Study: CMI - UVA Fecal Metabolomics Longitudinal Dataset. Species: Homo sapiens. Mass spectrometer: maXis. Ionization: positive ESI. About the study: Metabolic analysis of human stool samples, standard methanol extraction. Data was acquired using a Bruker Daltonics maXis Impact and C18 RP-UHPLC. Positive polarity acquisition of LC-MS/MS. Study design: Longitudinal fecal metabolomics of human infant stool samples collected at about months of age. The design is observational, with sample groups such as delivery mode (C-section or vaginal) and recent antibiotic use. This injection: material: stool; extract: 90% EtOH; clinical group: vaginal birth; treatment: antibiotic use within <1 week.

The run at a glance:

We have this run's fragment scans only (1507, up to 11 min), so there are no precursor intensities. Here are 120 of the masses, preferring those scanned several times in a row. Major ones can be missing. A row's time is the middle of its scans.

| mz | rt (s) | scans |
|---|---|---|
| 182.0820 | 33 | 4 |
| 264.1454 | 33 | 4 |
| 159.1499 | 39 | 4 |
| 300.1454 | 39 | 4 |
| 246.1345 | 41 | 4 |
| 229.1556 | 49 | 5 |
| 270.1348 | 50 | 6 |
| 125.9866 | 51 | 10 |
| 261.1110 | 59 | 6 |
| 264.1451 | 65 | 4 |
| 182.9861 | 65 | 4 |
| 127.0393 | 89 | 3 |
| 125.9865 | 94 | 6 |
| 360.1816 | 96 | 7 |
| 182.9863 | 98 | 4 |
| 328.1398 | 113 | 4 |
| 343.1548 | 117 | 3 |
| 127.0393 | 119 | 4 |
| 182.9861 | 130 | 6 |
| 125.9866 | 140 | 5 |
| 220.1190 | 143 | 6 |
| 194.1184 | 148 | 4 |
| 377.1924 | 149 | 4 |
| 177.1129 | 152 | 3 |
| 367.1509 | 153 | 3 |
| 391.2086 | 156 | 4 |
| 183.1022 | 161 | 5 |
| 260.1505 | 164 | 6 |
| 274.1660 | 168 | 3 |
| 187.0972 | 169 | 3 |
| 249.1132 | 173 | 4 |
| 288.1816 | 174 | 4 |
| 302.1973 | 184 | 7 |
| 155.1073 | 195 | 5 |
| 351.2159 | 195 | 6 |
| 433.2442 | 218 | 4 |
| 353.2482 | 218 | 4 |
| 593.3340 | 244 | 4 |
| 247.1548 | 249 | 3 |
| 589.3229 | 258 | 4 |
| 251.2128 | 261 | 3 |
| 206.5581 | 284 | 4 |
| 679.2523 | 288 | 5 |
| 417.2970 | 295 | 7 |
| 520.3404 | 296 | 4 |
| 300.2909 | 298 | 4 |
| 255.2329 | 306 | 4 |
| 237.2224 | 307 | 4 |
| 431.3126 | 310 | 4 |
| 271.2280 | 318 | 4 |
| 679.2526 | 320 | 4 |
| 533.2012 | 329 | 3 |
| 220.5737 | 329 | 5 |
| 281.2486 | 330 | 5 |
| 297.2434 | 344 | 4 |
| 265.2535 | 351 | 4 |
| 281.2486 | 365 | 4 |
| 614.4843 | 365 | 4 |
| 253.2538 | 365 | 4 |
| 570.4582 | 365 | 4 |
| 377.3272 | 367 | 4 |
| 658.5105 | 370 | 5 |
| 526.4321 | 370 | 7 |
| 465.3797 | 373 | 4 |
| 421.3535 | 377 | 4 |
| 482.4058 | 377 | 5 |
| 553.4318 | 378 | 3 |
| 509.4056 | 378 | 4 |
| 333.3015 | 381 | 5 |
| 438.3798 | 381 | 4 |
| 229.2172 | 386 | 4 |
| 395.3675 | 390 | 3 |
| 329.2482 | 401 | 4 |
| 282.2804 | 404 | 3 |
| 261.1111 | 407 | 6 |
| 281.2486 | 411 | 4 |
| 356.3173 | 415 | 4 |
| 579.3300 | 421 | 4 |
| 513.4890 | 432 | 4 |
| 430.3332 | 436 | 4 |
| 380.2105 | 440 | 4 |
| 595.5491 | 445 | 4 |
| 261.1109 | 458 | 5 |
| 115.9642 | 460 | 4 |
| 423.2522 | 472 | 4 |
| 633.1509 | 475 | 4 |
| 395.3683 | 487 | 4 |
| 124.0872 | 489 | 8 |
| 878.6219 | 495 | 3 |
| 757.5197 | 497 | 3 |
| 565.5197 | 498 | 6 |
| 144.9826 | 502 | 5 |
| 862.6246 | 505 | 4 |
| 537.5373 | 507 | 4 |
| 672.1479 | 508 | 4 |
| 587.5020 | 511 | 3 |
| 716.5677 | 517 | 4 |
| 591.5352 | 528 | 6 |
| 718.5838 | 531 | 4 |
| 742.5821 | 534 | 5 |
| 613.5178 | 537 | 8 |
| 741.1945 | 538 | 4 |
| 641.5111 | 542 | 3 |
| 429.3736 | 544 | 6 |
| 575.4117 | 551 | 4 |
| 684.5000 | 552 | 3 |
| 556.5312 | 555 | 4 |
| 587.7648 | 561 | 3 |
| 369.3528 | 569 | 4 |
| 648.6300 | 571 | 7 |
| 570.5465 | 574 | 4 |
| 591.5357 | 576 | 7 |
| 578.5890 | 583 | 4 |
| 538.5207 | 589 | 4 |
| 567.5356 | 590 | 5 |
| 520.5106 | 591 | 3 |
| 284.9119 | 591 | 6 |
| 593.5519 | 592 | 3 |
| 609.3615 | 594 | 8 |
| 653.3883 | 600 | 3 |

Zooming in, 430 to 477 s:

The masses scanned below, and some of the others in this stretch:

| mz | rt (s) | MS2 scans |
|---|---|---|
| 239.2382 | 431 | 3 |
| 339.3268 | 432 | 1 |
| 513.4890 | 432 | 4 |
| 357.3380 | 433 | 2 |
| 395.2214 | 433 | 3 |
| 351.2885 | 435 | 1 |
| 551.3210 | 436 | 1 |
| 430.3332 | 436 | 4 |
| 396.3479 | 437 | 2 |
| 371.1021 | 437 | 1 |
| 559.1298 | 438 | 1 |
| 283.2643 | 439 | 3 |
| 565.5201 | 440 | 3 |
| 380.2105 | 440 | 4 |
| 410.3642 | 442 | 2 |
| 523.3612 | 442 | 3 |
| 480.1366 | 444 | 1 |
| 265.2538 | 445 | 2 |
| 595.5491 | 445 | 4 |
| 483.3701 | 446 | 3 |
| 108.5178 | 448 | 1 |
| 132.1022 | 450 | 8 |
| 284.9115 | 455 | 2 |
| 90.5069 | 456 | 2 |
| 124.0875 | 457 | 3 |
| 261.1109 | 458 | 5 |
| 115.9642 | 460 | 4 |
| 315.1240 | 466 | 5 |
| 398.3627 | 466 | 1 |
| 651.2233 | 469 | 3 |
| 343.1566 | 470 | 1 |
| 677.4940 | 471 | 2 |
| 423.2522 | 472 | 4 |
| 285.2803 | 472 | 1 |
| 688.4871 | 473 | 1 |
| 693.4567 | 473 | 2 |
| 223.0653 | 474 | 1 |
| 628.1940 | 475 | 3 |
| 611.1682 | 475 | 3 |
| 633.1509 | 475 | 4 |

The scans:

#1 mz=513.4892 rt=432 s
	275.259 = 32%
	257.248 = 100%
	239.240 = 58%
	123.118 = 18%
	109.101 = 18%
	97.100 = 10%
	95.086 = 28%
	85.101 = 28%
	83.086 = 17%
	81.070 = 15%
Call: Ion formula C32H65O4+; adduct and structure open. Confidence 1.00. Class: Fatty Acyls.
Peak assignments:
- m/z 275.259 C16H35O3+
- m/z 257.248 C16H33O2+
- m/z 123.118 C9H15+
- m/z 109.101 C8H13+
- m/z 97.100 C7H13+
- m/z 95.086 C7H11+
- m/z 85.101 C6H13+
- m/z 83.086 C6H11+
- m/z 81.070 C6H9+

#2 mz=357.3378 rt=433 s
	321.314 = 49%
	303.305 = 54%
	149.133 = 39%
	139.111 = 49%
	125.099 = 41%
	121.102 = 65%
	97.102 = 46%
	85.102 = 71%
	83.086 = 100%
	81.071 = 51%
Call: Ion C22H45O3+, likely [M+H]+ of C22H44O3; structure open. Confidence 0.95. Class: Fatty Acyls.
Structure candidates for C22H44O3 [M+H]+, most likely first:
- 22-hydroxydocosanoate, O=C(O)CCCCCCCCCCCCCCCCCCCCCO 0.31
- 9-hydroxydocosanoic acid, CCCCCCCCCCCCCC(O)CCCCCCCC(=O)O 0.03
- not listed 0.66
Peak assignments:
- m/z 303.305 C22H39+ (3 H2O lost)
- m/z 149.133 C11H17+
- m/z 121.102 C9H13+
- m/z 97.102 C7H13+
- m/z 85.102 C6H13+
- m/z 83.086 C6H11+
- m/z 81.071 C6H9+

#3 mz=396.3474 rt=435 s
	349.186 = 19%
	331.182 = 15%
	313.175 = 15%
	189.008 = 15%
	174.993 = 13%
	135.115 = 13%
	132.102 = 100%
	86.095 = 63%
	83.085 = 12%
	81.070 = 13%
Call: Tentatively the lipid FA 18:1 amide of leucine (C24H45NO3, [M+H]+).

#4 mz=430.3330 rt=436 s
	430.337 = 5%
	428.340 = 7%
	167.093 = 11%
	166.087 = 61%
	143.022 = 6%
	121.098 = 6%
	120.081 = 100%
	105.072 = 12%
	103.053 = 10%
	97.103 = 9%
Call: Ion formula C27H44NO3+; adduct and structure open. Confidence 1.00.
Peak assignments:
- m/z 430.337 precursor
- m/z 166.087 C9H12NO2+
- m/z 120.081 C8H10N+

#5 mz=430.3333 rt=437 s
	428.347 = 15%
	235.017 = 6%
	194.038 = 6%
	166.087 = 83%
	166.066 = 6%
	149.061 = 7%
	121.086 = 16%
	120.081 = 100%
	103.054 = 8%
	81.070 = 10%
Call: Ion formula C27H44NO3+; adduct and structure open. Confidence 1.00.
Peak assignments:
- m/z 166.087 C9H12NO2+
- m/z 166.066 C12H8N+
- m/z 149.061 C9H9O2+
- m/z 120.081 C8H10N+
- m/z 103.054 C8H7+
- m/z 81.070 C6H9+

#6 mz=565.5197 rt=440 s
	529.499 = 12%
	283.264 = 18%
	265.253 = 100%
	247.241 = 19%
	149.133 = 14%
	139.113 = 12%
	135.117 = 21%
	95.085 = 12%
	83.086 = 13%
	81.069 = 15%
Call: Ion formula C36H69O4+; adduct and structure open. Confidence 1.00. Class: Fatty Acyls.
Peak assignments:
- m/z 529.499 C36H65O2+ (2 H2O lost)
- m/z 283.264 C18H35O2+
- m/z 265.253 C18H33O+
- m/z 149.133 C11H17+
- m/z 135.117 C10H15+
- m/z 95.085 C7H11+
- m/z 83.086 C6H11+
- m/z 81.069 C6H9+

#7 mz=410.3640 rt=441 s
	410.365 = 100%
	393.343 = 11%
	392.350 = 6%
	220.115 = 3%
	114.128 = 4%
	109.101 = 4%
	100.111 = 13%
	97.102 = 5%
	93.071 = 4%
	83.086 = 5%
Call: Tentative composition C25H48NO3+.

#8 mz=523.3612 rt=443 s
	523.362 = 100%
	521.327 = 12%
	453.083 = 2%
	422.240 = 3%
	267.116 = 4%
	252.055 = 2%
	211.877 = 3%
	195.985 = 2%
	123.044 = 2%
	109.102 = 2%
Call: Tentative composition C28H52NaO7+. This scan alone may not settle the call.

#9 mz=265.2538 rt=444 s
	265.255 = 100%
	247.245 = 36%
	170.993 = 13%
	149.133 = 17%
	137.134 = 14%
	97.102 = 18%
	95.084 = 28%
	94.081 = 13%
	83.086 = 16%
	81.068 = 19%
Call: Small ions: 149.133 C11H17+, 83.086 C6H11+.

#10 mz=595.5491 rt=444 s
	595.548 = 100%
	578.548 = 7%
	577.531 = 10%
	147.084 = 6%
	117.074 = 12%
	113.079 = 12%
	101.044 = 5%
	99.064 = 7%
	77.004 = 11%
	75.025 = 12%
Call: No confident match or formula.

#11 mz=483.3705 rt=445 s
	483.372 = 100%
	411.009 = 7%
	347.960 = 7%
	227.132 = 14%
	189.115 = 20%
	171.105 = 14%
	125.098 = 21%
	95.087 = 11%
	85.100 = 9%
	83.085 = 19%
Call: No annotation.

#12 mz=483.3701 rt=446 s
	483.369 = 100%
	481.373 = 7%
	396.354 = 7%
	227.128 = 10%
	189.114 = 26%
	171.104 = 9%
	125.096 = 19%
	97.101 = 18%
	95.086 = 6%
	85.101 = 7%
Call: Small ions: 125.096 C8H13O+, 97.101 C7H13+, 95.086 C7H11+, 85.101 C6H13+.

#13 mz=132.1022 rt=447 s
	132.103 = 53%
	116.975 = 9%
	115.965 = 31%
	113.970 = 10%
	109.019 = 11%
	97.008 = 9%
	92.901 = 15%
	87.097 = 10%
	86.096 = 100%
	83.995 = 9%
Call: [M+H]+ of C6H13NO2; a weak lead is Leucine, CC(C)CC(N)C(=O)O or something close to it. This scan alone may not settle the call. Confidence 0.60.
Peak assignments:
- m/z 132.103 precursor
- m/z 86.096 C5H12N+ (CH2O2 lost)

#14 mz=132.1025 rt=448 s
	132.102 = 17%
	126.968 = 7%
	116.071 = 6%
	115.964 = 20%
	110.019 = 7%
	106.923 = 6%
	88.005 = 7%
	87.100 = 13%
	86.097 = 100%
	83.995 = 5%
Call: Ion C6H14NO2+, likely [M+H]+ of C6H13NO2; structure open. Confidence 0.93. Class: Carboxylic acids and derivatives. This scan alone may not settle the call.
Structure candidates for C6H13NO2 [M+H]+, most likely first:
- Leucine, CC(C)CC(N)C(=O)O 0.47
- Isoleucine, CCC(C)C(N)C(=O)O 0.06
- not listed 0.47
Peak assignments:
- m/z 132.102 precursor
- m/z 116.071 C5H10NO2+ (CH4 lost)
- m/z 86.097 C5H12N+ (CH2O2 lost)

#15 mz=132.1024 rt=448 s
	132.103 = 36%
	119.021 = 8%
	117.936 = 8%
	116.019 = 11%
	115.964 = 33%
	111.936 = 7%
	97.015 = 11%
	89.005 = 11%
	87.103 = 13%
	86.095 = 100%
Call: Ion formula C6H14NO2+; adduct and structure open. This scan alone may not settle the call.

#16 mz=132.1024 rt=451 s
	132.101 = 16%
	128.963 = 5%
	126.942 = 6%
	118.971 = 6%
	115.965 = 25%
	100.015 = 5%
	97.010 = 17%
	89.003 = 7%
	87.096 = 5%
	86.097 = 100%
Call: [M+H]+ of C6H13NO2; a weak lead is Leucine, CC(C)CC(N)C(=O)O or something close to it. Confidence 0.52. Class: Carboxylic acids and derivatives.
Peak assignments:
- m/z 132.101 precursor
- m/z 86.097 C5H12N+ (CH2O2 lost)

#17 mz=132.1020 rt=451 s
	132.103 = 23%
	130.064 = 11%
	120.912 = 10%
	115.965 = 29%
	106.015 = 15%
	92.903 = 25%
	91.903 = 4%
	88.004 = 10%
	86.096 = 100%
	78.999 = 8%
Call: [M+H]+ of C6H13NO2; a weak lead is Leucine, CC(C)CC(N)C(=O)O or something close to it. Confidence 0.50. Class: Carboxylic acids and derivatives.
Peak assignments:
- m/z 132.103 precursor
- m/z 86.096 C5H12N+ (CH2O2 lost)

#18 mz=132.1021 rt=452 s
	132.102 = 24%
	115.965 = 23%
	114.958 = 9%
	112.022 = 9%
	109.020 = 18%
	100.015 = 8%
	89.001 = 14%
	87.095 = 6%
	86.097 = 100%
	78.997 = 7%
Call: Ion C6H14NO2+, likely [M+H]+ of C6H13NO2; structure open. Confidence 0.94. Class: Carboxylic acids and derivatives.
Structure candidates for C6H13NO2 [M+H]+, most likely first:
- Leucine, CC(C)CC(N)C(=O)O 0.50
- Isoleucine, CCC(C)C(N)C(=O)O 0.07
- not listed 0.43
Peak assignments:
- m/z 132.102 precursor
- m/z 86.097 C5H12N+ (CH2O2 lost)

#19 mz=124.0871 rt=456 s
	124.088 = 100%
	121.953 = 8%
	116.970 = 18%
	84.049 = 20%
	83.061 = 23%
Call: Tentative composition C6H10N3+.

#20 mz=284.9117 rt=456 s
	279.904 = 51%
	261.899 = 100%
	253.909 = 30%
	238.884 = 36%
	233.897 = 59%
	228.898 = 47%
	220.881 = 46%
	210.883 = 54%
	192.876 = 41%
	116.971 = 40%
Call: Likely inorganic or metal-containing ion. Confidence 0.65.

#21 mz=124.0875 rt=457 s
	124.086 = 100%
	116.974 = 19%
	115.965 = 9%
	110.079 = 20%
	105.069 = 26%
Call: Tentative composition C6H10N3+.

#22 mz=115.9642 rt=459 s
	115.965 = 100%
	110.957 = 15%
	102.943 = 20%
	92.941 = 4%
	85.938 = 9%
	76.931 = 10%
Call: Likely inorganic or metal-containing ion. Confidence 0.65.

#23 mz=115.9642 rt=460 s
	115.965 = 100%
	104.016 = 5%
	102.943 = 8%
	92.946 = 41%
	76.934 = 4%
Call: Likely inorganic or metal-containing ion. Confidence 0.65.

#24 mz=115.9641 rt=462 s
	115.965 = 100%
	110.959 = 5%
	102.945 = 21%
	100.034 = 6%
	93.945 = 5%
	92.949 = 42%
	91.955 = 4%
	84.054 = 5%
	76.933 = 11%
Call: Likely inorganic or metal-containing ion. Confidence 0.80.

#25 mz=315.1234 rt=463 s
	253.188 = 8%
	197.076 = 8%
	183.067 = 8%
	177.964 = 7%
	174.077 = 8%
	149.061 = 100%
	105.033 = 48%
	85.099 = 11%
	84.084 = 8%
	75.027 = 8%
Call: [M+H]+ of C18H18O5; best candidate, uncertain: Diethylene glycol dibenzoate, O=C(OCCOCCOC(=O)c1ccccc1)c1ccccc1. Confidence 0.51. Class: Benzene and substituted derivatives.
Structure candidates for C18H18O5 [M+H]+, most likely first:
- Diethylene glycol dibenzoate, O=C(OCCOCCOC(=O)c1ccccc1)c1ccccc1 0.51
- not listed 0.49
Peak assignments:
- m/z 149.061 C9H9O2+
- m/z 105.033 C7H5O+

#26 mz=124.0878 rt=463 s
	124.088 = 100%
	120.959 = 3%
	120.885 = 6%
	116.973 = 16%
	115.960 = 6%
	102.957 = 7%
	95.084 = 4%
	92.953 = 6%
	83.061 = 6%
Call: Tentative composition C6H10N3+. This scan alone may not settle the call.

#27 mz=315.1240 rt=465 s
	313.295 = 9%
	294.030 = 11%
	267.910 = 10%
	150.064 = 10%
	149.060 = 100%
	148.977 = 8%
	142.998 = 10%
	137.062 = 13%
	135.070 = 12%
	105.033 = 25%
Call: [M+H]+ of C18H18O5; best candidate, uncertain: Diethylene glycol dibenzoate, O=C(OCCOCCOC(=O)c1ccccc1)c1ccccc1. Confidence 0.51.
Structure candidates for C18H18O5 [M+H]+, most likely first:
- Diethylene glycol dibenzoate, O=C(OCCOCCOC(=O)c1ccccc1)c1ccccc1 0.51
- not listed 0.49
Peak assignments:
- m/z 149.060 C9H9O2+
- m/z 142.998 C5H3O5+

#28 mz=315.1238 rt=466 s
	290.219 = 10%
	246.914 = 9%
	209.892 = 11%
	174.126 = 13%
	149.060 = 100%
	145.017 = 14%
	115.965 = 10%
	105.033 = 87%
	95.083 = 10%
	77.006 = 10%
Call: Likely Diethylene glycol dibenzoate, O=C(OCCOCCOC(=O)c1ccccc1)c1ccccc1 (C18H18O5, [M+H]+). Confidence 0.71.
Structure candidates for C18H18O5 [M+H]+, most likely first:
- Diethylene glycol dibenzoate, O=C(OCCOCCOC(=O)c1ccccc1)c1ccccc1 0.71
- 2-[2-(2-benzoyloxyethoxy)ethyl]benzoic acid, O=C(OCCOCCc1ccccc1C(=O)O)c1ccccc1 0.07
- not listed 0.22
Peak assignments:
- m/z 149.060 C9H9O2+ (*CCOC(=O)c1ccccc1)
- m/z 105.033 C7H5O+ benzoyl

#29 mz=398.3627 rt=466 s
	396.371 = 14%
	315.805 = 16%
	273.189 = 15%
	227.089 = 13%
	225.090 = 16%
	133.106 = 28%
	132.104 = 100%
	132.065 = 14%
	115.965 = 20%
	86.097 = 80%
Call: Ion formula C24H48NO3+; adduct and structure open. This scan alone may not settle the call. Some main peaks are unassigned, so the spectrum may be mixed.

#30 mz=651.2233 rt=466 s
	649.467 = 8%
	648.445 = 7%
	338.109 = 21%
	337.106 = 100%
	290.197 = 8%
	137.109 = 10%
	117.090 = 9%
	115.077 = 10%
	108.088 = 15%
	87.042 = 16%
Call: Tentative composition C36H36NaO10+. This scan alone may not settle the call. Confidence 0.81.
Peak assignments:
- m/z 337.106 C18H18NaO5+
- m/z 117.090 C6H13O2+

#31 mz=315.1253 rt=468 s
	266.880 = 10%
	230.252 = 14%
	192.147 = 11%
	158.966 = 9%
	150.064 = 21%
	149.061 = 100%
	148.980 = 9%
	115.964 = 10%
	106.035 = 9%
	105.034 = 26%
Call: Likely Diethylene glycol dibenzoate, O=C(OCCOCCOC(=O)c1ccccc1)c1ccccc1 (C18H18O5, [M+H]+). This scan alone may not settle the call. Confidence 0.84.
Structure candidates for C18H18O5 [M+H]+, most likely first:
- Diethylene glycol dibenzoate, O=C(OCCOCCOC(=O)c1ccccc1)c1ccccc1 0.84
- not listed 0.16
Peak assignments:
- m/z 149.061 C9H9O2+ (*CCOC(=O)c1ccccc1)
- m/z 105.034 C7H5O+ benzoyl

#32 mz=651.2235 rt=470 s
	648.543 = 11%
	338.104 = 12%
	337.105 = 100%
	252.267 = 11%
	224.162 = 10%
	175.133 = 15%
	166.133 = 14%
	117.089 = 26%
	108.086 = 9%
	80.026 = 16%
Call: Tentative composition C36H36NaO10+. This scan alone may not settle the call. Confidence 0.81.
Peak assignments:
- m/z 337.105 C18H18NaO5+
- m/z 175.133 C9H19O3+
- m/z 80.026 C5H4O+•

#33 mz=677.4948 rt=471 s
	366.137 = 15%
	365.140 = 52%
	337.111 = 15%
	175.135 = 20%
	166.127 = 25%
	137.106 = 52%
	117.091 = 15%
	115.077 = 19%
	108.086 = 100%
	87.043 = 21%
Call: Small ions: 117.091 C6H13O2+.

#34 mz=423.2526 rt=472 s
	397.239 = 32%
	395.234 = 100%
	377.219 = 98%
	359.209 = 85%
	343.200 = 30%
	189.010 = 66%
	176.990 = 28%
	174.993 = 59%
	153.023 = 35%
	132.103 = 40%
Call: No annotation.

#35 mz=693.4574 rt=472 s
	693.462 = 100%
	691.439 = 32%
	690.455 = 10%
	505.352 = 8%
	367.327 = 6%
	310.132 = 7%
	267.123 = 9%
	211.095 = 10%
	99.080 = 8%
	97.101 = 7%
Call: Small ions: 99.080 C6H11O+, 97.101 C7H13+.

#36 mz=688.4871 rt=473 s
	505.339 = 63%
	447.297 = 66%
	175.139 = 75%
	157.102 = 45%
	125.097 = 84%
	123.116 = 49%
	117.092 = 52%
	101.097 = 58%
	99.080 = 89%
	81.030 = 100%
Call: Small ions: 157.102 C12H13+, 125.097 C8H13O+, 101.097 C6H13O+.

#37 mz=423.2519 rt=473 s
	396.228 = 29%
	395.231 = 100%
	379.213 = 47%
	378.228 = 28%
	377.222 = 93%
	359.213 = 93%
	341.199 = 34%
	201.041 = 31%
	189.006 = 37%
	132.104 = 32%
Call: No confident match or formula.

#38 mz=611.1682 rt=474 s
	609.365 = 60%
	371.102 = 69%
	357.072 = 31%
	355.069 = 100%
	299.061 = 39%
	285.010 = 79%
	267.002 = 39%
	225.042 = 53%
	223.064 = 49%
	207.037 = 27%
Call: Unknown.

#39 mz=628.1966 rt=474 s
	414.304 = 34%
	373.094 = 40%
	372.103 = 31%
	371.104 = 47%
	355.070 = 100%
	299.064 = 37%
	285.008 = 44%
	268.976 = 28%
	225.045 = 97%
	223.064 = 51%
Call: Likely siloxane background ion. This scan alone may not settle the call. Confidence 0.93.

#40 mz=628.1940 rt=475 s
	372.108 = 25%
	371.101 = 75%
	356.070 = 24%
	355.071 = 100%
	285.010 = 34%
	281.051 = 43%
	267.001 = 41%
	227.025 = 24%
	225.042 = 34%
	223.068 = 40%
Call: No annotation.

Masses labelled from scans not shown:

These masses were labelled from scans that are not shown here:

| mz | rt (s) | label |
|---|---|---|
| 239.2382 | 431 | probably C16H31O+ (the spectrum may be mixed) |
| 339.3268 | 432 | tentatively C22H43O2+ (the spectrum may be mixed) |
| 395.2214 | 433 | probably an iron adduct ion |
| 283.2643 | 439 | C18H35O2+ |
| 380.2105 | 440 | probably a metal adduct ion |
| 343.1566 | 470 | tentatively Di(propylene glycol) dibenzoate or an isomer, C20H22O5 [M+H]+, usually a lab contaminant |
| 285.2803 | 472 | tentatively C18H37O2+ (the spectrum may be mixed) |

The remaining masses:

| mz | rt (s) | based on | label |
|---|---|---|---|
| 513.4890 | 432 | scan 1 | C32H65O4+ |
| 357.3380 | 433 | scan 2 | probably C22H44O3 [M+H]+ |
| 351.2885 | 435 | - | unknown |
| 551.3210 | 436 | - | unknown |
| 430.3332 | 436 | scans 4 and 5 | C27H44NO3+ |
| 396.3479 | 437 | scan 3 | tentatively FA 18:1 amide of leucine, C24H45NO3 [M+H]+ |
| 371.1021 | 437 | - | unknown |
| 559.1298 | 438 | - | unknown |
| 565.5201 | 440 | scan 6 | C36H69O4+ |
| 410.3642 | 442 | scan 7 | tentatively C25H48NO3+ |
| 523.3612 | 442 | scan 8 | tentatively C28H52NaO7+ |
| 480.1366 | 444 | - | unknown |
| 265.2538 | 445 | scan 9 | unknown |
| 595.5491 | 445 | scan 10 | unknown |
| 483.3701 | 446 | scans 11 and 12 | unknown |
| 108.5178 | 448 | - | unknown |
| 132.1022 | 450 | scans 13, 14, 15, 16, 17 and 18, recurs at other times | tentatively Leucine or an isomer, C6H13NO2 [M+H]+ (perhaps background, or a peak's tail) |
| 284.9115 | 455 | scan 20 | probably an inorganic or metal-containing ion |
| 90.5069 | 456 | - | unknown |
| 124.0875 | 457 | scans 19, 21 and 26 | tentatively C6H10N3+ |
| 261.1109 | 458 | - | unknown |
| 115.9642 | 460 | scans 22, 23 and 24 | probably an inorganic or metal-containing ion |
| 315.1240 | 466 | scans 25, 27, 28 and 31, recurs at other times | likely Diethylene glycol dibenzoate, C18H18O5 [M+H]+, usually a lab contaminant (perhaps background, or a peak's tail) |
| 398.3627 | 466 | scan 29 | probably C24H48NO3+ (the spectrum may be mixed) |
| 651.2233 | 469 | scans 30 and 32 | tentatively C36H36NaO10+ |
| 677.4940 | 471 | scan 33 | unknown |
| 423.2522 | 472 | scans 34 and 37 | unknown |
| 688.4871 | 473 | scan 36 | unknown |
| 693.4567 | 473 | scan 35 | unknown |
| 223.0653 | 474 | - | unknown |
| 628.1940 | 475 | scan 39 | probably a siloxane background ion |
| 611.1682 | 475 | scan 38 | unknown |
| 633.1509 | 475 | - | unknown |